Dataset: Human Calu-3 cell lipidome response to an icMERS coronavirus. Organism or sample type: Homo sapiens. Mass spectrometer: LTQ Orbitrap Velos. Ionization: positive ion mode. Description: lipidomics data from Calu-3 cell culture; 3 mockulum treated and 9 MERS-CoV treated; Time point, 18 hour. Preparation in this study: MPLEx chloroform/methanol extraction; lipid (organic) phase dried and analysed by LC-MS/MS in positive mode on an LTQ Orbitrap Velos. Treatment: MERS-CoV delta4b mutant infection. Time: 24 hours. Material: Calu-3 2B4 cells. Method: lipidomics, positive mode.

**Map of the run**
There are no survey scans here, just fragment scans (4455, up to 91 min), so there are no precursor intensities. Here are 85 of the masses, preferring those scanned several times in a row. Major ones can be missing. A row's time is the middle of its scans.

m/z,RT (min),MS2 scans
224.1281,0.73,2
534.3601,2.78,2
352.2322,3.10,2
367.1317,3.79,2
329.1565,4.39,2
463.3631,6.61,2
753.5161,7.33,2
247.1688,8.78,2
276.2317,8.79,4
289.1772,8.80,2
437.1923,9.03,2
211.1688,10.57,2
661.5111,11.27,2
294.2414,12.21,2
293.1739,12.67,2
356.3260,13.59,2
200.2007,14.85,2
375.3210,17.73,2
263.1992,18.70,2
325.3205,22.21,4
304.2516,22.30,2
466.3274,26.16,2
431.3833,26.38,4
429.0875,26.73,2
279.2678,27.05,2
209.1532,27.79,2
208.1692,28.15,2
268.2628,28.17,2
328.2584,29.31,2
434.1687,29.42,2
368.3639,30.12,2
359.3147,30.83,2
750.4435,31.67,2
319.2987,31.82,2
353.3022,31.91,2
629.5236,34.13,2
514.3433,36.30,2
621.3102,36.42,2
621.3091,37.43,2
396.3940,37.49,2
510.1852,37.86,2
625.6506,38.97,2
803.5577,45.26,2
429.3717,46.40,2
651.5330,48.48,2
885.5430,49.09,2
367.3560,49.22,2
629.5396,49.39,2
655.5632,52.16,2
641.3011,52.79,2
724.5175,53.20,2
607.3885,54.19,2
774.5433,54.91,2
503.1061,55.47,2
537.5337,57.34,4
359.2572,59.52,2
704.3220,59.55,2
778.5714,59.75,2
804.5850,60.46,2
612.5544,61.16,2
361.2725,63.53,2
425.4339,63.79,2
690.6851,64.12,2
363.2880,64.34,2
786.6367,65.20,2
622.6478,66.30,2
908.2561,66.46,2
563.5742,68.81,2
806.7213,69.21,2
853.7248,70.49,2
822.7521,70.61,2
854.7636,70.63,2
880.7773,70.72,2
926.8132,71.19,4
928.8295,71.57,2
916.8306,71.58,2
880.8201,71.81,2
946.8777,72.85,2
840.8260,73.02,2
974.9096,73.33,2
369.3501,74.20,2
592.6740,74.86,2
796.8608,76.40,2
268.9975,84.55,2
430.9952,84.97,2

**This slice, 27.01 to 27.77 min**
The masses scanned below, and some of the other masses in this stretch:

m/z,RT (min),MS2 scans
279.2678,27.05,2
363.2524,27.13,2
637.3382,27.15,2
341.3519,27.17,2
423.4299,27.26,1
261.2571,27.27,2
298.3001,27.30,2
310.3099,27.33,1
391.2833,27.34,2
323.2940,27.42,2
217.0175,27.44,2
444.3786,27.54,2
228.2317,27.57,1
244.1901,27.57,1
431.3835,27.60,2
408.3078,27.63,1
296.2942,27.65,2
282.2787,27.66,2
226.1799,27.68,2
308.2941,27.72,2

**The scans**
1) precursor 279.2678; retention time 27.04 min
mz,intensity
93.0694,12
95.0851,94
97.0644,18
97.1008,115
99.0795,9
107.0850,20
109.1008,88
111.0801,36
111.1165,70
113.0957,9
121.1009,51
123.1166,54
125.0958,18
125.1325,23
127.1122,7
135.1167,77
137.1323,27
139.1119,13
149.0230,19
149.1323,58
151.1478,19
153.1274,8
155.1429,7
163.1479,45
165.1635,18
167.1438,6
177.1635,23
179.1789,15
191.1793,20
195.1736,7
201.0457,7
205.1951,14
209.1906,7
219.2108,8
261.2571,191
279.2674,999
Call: Tentatively the lipid FA 19:1 (C19H36O2, [M+H-H2O]+). Estimated probability 0.52.
Peak assignments: 93.0694 = C7H9+; 95.0851 = C7H11+; 97.0644 = C6H9O+; 97.1008 = C7H13+; 99.0795 = C6H11O+; 107.0850 = C8H11+; 109.1008 = C8H13+; 111.0801 = C7H11O+; 111.1165 = C8H15+; 113.0957 = C7H13O+; 121.1009 = C9H13+; 123.1166 = C9H15+; 125.0958 = C8H13O+; 125.1325 = C9H17+; 135.1167 = C10H15+; 137.1323 = C10H17+; 139.1119 = C9H15O+; 149.1323 = C11H17+; 151.1478 = C11H19+; 153.1274 = C10H17O+; 163.1479 = C12H19+; 165.1635 = C12H21+; 177.1635 = C13H21+; 179.1789 = C13H23+; 191.1793 = C14H23+; 205.1951 = C15H25+; 261.2571 = C19H33+; 279.2674 = C19H35O+ precursor

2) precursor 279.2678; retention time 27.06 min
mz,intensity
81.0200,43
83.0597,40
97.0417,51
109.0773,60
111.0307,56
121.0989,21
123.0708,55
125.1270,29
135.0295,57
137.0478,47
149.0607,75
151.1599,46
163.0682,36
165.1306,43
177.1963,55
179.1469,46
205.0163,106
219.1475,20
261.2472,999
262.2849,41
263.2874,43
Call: The ion is C19H35O+. This scan alone may not settle the call. Some main peaks are unassigned, so the spectrum may be mixed.

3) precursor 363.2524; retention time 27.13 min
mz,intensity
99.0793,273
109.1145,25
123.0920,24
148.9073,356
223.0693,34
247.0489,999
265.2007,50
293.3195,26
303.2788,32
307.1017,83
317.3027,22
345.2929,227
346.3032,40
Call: The ion is C22H35O4+. This scan alone may not settle the call. Some main peaks are unassigned, so the spectrum may be mixed.

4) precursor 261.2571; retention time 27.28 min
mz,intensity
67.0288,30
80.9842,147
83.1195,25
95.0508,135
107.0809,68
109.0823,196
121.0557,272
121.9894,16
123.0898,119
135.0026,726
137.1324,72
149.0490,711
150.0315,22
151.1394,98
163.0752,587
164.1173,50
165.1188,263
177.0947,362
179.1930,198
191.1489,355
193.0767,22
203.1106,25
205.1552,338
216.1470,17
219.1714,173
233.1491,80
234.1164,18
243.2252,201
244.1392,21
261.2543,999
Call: Small ions: 137.1324 C10H17+. Formula: undetermined. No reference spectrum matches.

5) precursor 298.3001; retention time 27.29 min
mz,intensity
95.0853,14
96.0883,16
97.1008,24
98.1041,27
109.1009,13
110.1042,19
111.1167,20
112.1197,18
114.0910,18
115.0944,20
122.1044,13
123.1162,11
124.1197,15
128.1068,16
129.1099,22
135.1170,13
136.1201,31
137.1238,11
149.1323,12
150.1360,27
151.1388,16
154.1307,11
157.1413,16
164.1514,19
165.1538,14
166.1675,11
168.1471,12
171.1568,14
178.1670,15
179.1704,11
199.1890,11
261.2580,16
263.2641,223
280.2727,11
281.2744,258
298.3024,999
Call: Losses from the precursor: NH3 to 281.2744, H2O + NH3 to 263.2641. Small ions: 97.1008 C7H13+, 95.0853 C7H11+. Formula: undetermined. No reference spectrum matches.

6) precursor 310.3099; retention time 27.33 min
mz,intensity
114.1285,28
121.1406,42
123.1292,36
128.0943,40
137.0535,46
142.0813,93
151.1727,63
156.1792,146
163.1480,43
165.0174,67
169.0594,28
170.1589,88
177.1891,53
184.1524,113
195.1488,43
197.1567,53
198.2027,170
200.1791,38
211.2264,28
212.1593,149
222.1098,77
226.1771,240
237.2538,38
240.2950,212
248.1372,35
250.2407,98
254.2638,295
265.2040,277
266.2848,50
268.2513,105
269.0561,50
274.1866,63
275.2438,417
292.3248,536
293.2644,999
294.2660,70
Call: Best ion formula, uncertain: C20H40NO+. This scan alone may not settle the call.

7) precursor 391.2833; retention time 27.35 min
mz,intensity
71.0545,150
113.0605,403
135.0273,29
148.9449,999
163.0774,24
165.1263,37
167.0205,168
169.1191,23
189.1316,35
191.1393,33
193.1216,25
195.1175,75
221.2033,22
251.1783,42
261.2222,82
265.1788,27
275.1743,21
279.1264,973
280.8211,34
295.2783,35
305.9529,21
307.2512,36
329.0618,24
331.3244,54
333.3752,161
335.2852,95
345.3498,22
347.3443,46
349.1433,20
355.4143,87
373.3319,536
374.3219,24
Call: Best ion formula, uncertain: C24H39O4+. Some main peaks are unassigned, so the spectrum may be mixed.

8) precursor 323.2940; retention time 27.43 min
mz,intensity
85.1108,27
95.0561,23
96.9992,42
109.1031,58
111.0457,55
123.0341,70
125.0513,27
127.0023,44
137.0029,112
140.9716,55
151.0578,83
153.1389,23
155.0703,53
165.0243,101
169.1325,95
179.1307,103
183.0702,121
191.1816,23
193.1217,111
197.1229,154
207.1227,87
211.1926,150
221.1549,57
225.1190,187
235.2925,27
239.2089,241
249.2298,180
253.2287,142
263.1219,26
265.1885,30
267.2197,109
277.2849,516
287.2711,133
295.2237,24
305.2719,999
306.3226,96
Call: The ion is C21H39O2+. This scan alone may not settle the call. Some main peaks are unassigned, so the spectrum may be mixed.

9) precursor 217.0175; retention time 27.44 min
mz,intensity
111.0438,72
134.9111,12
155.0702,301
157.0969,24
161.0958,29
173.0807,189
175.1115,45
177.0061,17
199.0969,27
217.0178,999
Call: Small ions: 111.0438 C6H7O2+. Formula: undetermined. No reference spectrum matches.

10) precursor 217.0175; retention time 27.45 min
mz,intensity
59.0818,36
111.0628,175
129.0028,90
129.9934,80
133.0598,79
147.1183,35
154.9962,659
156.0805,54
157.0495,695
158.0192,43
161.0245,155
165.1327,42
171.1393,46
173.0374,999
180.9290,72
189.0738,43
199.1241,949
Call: Small ions: 157.0495 C7H9O4+. Formula: undetermined. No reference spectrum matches.

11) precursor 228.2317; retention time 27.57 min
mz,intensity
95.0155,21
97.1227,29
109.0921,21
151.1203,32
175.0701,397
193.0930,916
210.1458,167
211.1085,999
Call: Best ion formula, uncertain: C14H30NO+. This scan alone may not settle the call. Some main peaks are unassigned, so the spectrum may be mixed.

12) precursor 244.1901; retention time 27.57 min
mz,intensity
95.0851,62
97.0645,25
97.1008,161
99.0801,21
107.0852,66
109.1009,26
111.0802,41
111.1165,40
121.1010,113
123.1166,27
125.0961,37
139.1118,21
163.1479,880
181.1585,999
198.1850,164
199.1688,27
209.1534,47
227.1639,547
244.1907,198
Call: The ion is C13H26NO3+. Estimated probability 1.00.
Peak assignments: 95.0851 = C7H11+; 97.1008 = C7H13+; 107.0852 = C8H11+; 111.0802 = C7H11O+; 121.1010 = C9H13+; 163.1479 = C12H19+; 181.1585 = C12H21O+; 198.1850 = C12H24NO+; 209.1534 = C13H21O2+; 227.1639 = C13H23O3+; 244.1907 = C13H26NO3+ precursor

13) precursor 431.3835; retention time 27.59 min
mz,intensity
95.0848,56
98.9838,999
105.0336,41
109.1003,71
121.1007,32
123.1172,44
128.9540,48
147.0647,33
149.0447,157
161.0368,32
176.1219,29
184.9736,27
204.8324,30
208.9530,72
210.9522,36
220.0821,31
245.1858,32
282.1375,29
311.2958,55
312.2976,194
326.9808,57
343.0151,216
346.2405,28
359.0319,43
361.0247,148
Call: Small ions: 109.1003 C8H13+, 95.0848 C7H11+. Formula: undetermined. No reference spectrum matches.

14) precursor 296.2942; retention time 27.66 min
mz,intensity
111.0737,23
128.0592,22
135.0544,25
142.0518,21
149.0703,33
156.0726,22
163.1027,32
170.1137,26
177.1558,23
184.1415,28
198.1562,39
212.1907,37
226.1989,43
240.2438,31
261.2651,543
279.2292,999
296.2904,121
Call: The ion is C19H38NO+. This scan alone may not settle the call. Some main peaks are unassigned, so the spectrum may be mixed.

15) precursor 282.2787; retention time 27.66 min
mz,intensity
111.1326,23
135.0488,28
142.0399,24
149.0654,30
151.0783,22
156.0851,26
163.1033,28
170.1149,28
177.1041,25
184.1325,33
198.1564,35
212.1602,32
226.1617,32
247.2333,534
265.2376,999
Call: The ion is C18H36NO+. This scan alone may not settle the call.

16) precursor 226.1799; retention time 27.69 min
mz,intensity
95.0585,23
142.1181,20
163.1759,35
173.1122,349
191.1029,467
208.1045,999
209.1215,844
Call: The ion is C13H24NO2+. This scan alone may not settle the call. Some main peaks are unassigned, so the spectrum may be mixed.

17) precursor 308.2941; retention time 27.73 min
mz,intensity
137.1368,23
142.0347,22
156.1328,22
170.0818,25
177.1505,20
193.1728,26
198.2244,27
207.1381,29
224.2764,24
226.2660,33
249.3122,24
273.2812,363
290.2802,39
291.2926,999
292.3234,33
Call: Best ion formula, uncertain: C20H38NO+. Estimated probability 0.78.

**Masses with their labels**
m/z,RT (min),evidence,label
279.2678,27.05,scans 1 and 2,"tentatively FA 19:1, C19H36O2 [M+H-H2O]+"
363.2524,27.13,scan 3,probably C22H35O4+ (the spectrum may be mixed)
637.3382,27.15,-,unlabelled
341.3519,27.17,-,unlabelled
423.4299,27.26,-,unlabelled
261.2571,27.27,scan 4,unlabelled
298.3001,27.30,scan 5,unlabelled
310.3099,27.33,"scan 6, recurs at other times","tentatively C20H40NO+ (perhaps background, or a peak's tail)"
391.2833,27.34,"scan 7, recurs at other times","tentatively C24H39O4+ (the spectrum may be mixed) (perhaps background, or a peak's tail)"
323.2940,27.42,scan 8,probably C21H39O2+ (the spectrum may be mixed)
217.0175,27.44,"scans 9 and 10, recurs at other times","unlabelled (perhaps background, or a peak's tail)"
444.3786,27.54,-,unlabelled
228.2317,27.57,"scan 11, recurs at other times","tentatively C14H30NO+ (the spectrum may be mixed) (perhaps background, or a peak's tail)"
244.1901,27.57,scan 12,C13H26NO3+
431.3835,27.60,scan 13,unlabelled
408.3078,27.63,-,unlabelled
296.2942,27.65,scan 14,probably C19H38NO+ (the spectrum may be mixed)
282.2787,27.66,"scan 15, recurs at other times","probably C18H36NO+ (perhaps background, or a peak's tail)"
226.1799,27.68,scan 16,probably C13H24NO2+ (the spectrum may be mixed)
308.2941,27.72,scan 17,tentatively C20H38NO+